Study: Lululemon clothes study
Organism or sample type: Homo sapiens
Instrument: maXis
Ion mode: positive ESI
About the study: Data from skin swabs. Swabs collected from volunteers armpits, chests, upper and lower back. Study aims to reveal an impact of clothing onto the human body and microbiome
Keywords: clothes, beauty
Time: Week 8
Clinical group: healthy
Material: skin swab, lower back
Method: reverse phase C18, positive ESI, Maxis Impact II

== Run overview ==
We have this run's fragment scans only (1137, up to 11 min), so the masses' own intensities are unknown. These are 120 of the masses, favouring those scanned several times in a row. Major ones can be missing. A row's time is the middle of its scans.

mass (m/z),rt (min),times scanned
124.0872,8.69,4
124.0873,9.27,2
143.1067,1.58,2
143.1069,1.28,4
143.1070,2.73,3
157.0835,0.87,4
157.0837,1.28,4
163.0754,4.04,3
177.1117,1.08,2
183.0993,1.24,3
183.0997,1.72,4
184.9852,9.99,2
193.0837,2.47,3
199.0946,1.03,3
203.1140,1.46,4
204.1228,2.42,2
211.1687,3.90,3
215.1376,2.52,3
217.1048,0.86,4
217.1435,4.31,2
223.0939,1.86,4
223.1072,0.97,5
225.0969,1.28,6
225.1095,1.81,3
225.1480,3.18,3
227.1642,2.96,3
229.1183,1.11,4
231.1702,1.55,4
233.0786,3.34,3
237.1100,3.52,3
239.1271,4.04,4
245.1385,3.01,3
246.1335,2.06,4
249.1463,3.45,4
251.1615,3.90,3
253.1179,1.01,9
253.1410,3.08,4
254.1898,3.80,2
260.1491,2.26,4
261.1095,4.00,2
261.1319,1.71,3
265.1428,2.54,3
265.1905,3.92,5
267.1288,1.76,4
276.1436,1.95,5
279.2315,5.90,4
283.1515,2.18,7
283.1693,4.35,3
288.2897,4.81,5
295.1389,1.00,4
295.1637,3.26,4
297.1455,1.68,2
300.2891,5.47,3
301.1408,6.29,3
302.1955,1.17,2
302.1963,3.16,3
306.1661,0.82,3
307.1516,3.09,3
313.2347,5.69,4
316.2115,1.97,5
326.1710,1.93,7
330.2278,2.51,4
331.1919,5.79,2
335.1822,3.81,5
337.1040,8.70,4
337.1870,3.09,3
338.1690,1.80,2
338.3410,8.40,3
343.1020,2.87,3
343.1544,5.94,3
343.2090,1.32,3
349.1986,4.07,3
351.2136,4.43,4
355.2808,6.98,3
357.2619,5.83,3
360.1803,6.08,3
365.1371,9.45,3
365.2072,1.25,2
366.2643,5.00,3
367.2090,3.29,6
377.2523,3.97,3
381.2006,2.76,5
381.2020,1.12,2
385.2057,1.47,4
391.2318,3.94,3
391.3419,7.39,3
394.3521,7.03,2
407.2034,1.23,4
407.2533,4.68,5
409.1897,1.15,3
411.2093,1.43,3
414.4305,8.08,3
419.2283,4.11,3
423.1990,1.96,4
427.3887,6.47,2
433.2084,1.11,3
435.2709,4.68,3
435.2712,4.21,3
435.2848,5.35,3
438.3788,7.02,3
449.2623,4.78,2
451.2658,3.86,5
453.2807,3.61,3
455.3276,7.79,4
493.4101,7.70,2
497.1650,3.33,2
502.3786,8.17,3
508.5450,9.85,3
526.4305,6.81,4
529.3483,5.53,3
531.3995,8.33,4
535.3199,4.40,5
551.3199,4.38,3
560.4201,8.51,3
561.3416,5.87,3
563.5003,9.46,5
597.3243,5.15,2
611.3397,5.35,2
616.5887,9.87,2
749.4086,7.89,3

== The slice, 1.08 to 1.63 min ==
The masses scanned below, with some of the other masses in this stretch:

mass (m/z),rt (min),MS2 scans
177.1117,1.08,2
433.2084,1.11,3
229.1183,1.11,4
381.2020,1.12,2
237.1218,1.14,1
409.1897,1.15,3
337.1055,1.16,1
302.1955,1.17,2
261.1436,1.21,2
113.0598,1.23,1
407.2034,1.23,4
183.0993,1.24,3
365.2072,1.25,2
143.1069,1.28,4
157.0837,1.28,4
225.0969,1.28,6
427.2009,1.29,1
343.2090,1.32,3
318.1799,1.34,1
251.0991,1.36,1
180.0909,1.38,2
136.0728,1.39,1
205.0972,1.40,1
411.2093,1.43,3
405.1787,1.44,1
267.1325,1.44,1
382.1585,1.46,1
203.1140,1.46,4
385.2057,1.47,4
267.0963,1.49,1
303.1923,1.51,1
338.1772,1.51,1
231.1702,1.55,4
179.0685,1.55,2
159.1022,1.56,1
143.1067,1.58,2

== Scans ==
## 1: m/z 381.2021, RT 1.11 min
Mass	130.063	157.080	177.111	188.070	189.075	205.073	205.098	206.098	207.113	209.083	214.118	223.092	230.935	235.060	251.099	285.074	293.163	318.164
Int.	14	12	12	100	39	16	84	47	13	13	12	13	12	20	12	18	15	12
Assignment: Ranked ion formulas (unconfirmed): C19H29N2O6+ 0.12. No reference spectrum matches.

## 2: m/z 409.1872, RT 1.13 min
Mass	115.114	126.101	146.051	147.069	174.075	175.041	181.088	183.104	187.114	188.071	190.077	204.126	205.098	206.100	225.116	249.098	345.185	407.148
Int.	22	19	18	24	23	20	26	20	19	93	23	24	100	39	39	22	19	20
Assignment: Best ion formula, uncertain: C22H25N4O4+. A better scan would help confirm this.
Annotated peaks: 126.101: C6H12N3+; 175.041: C10H7O3+; 181.088: C10H13O3+; 187.114: C13H15O+; 188.071: C11H10NO2+; 205.098: C11H13N2O2+; 225.116: C13H13N4+ (loss of C9H12O4); 249.098: C11H13N4O3+ (loss of C11H12O)

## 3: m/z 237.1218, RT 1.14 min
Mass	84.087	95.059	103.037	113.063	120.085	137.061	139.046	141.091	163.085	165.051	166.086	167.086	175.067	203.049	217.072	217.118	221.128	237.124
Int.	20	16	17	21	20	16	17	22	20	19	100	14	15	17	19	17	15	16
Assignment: The ion is C12H17N2O3+. A better scan would help confirm this.

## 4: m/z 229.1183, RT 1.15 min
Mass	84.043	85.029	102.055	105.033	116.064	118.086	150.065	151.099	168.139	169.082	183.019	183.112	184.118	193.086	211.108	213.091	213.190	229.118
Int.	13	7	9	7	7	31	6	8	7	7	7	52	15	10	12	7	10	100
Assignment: Best ion formula, uncertain: C10H17N2O4+.
Chance of each structure for C10H16N2O4 [M+H]+: Pyroglutamylvaline, CC(C)C(NC(=O)C1CCC(=O)N1)C(=O)O, p=31%; other, p=69%
Annotated peaks: 84.043: C4H6NO+ (loss of C6H11NO3); 85.029: C4H5O2+ (loss of C6H12N2O2); 102.055: C4H8NO2+ (loss of C6H9NO2); 105.033: C7H5O+; 118.086: C5H12NO2+ (loss of C5H5NO2); 183.112: C9H15N2O2+ (loss of CH2O2); 211.108: C10H15N2O3+ (loss of H2O); 229.118: C10H17N2O4+ precursor

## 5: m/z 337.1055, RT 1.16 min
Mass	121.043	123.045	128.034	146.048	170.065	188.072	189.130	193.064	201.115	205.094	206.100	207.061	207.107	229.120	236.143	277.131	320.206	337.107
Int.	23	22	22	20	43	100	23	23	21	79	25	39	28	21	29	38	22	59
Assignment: Best ion formula, uncertain: C18H18NaO5+. This ion alone may not settle the call. Some main peaks are unassigned, so the spectrum may be mixed.

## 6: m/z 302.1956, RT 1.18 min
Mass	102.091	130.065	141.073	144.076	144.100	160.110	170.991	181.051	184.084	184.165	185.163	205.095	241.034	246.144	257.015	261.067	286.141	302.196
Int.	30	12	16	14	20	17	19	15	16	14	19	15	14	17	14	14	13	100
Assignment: Best ion formula, uncertain: C15H28NO5+. A better scan would help confirm this.

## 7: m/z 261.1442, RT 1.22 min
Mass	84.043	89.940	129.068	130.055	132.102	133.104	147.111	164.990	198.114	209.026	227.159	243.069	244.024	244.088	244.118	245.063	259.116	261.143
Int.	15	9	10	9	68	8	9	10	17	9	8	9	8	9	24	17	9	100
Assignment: [M+H]+ of C11H20N2O5; a weak lead is gamma-Glutamylleucine, CC(C)CC(NC(=O)CCC(N)C(=O)O)C(=O)O or something close to it.

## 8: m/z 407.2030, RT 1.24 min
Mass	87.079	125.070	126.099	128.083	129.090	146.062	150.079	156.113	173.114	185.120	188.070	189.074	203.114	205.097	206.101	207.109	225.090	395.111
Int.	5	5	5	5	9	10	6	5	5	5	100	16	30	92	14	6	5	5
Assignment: Formula: undetermined. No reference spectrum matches.

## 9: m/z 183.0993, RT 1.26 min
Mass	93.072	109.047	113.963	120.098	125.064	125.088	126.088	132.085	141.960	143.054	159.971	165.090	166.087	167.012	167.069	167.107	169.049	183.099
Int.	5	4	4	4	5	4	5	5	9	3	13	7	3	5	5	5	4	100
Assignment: Neutral losses: H2O to 165.090. Formula: undetermined. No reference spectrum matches.

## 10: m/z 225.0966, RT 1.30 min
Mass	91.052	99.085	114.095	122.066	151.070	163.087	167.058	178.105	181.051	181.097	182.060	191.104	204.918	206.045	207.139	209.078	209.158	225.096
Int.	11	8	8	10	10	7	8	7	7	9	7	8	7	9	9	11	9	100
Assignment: Best ion formula, uncertain: C7H14N4NaO3+. This ion alone may not settle the call.

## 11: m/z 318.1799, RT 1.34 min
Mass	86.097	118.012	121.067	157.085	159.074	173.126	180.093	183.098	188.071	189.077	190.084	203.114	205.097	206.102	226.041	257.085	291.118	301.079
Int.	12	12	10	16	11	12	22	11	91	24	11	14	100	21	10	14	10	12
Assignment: Best ion formula, uncertain: C17H24N3O3+. Likely class: Carboxylic acids and derivatives.
Chance of each structure for C17H23N3O3 [M+H]+: H-ile-trp-oh, CCC(C)C(N)C(=O)NC(Cc1c[nH]c2ccccc12)C(=O)O, p=13%; 2-(6-aminohexanoylamino)-3-(1H-indol-3-yl)propanoic acid, NCCCCCC(=O)NC(Cc1c[nH]c2ccccc12)C(=O)O (in silico), p=5%; other, p=82%
Annotated peaks: 86.097: C5H12N+; 188.071: C11H10NO2+ (loss of C6H14N2O); 190.084: C11H12NO2+ (loss of C6H12N2O); 205.097: C11H13N2O2+ (loss of C6H11NO)

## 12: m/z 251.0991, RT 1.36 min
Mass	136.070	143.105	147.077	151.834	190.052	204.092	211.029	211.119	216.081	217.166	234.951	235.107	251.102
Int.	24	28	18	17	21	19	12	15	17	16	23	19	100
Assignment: The ion is C10H16N2NaO4+. This ion alone may not settle the call.

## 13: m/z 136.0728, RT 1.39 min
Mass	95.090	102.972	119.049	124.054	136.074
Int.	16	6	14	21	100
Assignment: Best ion formula, uncertain: C6H11NNaO+. A better scan would help confirm this.

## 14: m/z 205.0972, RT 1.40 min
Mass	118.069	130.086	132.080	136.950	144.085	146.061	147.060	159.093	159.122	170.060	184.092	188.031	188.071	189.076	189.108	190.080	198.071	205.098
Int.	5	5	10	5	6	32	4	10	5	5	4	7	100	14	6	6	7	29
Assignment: Likely Tryptophan, NC(Cc1c[nH]c2ccccc12)C(=O)O (C11H12N2O2, [M+H]+). A better scan would help confirm this.
Chance of each structure for C11H12N2O2 [M+H]+: Tryptophan, NC(Cc1c[nH]c2ccccc12)C(=O)O, p=72%; other, p=28%
Annotated peaks: 132.080: C9H10N+ (loss of C2H3NO2); 146.061: C9H8NO+ (loss of C2H5NO); 159.093: C10H11N2+ tryptophan immonium; 170.060: C11H8NO+ (loss of H2O + NH3); 188.071: C11H10NO2+ (loss of NH3); 205.098: C11H13N2O2+ precursor

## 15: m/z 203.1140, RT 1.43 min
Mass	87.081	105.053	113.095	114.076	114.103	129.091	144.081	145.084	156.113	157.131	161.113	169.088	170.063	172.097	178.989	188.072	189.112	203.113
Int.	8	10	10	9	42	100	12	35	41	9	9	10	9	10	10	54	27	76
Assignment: The ion is C7H15N4O3+. A better scan would help confirm this.

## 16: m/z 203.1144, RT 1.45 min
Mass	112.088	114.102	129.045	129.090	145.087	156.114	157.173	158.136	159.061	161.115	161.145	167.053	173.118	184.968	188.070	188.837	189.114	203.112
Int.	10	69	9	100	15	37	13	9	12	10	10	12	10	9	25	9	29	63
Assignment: Best ion formula, uncertain: C7H15N4O3+.
Annotated peaks: 112.088: C5H10N3+ (loss of C2H5NO3); 114.102: C5H12N3+ (loss of C2H3NO3); 203.112: C7H15N4O3+ precursor

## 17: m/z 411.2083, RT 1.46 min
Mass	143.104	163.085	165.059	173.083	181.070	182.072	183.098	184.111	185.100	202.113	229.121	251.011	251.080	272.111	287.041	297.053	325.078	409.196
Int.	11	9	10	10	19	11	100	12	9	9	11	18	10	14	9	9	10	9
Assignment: Formula: undetermined. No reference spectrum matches.

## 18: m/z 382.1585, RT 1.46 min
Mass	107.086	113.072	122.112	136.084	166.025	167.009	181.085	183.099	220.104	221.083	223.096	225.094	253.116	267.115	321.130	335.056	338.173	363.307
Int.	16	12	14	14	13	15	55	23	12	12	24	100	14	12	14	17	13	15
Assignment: Neutral losses: C5H7NO3 to 253.116, C6H10O5 to 220.104. By mass alone: 113.072 C5H9N2O+, 107.086 C8H11+. Ranked ion formulas (unconfirmed): C17H24N3O7+ 0.11. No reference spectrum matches.

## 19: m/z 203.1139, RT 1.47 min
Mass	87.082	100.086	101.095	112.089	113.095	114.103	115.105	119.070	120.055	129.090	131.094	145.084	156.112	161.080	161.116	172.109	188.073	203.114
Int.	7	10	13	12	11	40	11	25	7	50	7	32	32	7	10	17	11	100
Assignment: The ion is C7H15N4O3+. Likely class: Organonitrogen compounds.
Annotated peaks: 87.082: C5H11O+ (loss of C2H4N4O2); 100.086: C4H10N3+ (loss of C3H5NO3); 112.089: C5H10N3+ (loss of C2H5NO3); 114.103: C5H12N3+ (loss of C2H3NO3); 119.070: C5H11O3+ (loss of C2H4N4); 120.055: C6H6N3+; 131.094: C4H11N4O+ (loss of C3H4O2); 203.114: C7H15N4O3+ precursor

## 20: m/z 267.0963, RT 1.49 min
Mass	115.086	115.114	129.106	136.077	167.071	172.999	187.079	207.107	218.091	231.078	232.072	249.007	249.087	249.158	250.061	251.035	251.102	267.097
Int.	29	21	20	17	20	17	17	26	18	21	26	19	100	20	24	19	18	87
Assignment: Neutral losses: H2O to 249.087. Ranked ion formulas (unconfirmed): C12H15N2O5+ 0.68. Top candidate: [M+H]+ of C12H14N2O5. Under C12H15N2O5+: fragment formulas: 249.087 C12H13N2O4+, 231.078 C12H11N2O3+, 167.071 C9H11O3+, 136.077 C8H10NO+, 115.086 C5H11N2O+. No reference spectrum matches.

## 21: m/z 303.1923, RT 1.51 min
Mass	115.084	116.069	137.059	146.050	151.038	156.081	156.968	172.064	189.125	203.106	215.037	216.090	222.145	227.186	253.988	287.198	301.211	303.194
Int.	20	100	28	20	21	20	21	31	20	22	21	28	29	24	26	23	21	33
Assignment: By mass alone: 116.069 C5H10NO2+. Formula: undetermined. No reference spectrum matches.

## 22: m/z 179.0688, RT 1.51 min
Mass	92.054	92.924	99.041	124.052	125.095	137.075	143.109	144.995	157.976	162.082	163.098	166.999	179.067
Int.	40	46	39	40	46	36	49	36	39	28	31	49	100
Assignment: Best ion formula, uncertain: C8H12NaO3+. This ion alone may not settle the call. Some main peaks are unassigned, so the spectrum may be mixed.

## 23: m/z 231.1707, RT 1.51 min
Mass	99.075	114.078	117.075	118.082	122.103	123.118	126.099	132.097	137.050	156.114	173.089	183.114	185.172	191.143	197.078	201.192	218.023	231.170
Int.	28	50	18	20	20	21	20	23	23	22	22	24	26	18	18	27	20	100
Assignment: Best ion formula, uncertain: C11H23N2O3+. A better scan would help confirm this.

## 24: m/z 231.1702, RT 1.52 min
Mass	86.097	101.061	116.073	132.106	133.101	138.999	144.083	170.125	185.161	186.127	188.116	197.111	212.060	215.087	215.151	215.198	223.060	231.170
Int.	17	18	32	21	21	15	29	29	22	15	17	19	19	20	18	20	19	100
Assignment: Best ion formula, uncertain: C11H23N2O3+. A better scan would help confirm this.

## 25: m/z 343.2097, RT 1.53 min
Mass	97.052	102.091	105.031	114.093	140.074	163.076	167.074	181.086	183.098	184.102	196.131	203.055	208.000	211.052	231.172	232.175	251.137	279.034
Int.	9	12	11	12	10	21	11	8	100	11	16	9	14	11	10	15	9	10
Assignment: The ion is C16H32NaO6+. A better scan would help confirm this.
Annotated peaks: 163.076: C10H11O2+; 181.086: C10H13O3+; 183.098: C8H16NaO3+ (loss of C8H16O3); 203.055: C6H12NaO6+ (loss of C10H20)

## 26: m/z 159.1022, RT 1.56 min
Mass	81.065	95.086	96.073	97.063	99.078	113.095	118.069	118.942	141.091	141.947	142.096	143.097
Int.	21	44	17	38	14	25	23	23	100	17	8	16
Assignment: C8H15O3+; most likely C8H14O3 as [M+H]+. No structure assigned. A better scan would help confirm this.
Annotated peaks: 95.086: C7H11+ (loss of CH2O2 + H2O); 113.095: C7H13O+ (loss of CH2O2); 141.091: C8H13O2+ (loss of H2O)

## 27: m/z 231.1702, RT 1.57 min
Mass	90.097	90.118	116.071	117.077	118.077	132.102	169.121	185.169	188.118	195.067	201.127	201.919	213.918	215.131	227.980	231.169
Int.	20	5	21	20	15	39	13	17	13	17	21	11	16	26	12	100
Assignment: Best ion formula, uncertain: C11H23N2O3+. A better scan would help confirm this.

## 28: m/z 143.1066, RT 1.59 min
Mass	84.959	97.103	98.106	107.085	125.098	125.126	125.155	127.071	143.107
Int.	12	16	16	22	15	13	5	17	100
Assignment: C8H15O2+; most likely C8H14O2 as [M+H]+. No structure assigned.

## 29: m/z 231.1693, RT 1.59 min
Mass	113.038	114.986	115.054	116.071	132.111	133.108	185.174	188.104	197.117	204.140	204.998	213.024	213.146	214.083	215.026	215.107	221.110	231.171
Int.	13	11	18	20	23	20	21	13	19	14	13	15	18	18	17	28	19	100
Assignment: Best ion formula, uncertain: C11H23N2O3+. A better scan would help confirm this.

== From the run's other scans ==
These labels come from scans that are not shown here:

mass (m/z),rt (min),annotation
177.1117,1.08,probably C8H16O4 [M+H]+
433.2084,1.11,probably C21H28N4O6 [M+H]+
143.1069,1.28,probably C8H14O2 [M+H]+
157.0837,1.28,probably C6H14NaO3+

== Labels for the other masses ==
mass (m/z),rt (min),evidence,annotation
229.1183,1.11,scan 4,tentatively C10H17N2O4+
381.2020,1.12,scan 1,unassigned
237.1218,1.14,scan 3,probably C12H17N2O3+
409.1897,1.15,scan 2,tentatively C22H25N4O4+
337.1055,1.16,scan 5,tentatively C18H18NaO5+ (the spectrum may be mixed)
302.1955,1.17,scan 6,tentatively C15H28NO5+
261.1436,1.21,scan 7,"tentatively gamma-Glutamylleucine or an isomer, C11H20N2O5 [M+H]+"
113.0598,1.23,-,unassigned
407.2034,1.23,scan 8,unassigned
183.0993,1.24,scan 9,unassigned
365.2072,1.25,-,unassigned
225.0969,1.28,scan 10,tentatively C7H14N4NaO3+
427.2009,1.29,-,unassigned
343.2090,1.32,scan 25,probably C16H32NaO6+
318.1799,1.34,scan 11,tentatively C17H24N3O3+
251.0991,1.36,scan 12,probably C10H16N2NaO4+
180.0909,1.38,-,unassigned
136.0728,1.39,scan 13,tentatively C6H11NNaO+
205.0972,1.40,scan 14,"likely Tryptophan, C11H12N2O2 [M+H]+"
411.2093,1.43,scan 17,unassigned
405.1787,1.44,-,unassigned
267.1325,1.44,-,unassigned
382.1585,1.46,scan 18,unassigned
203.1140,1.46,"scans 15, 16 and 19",probably C7H15N4O3+
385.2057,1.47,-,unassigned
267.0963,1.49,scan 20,unassigned
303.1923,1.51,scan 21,unassigned
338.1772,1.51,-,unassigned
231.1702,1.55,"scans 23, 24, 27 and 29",tentatively C11H23N2O3+
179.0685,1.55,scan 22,tentatively C8H12NaO3+ (the spectrum may be mixed)
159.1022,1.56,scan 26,probably C8H14O3 [M+H]+
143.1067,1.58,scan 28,probably C8H14O2 [M+H]+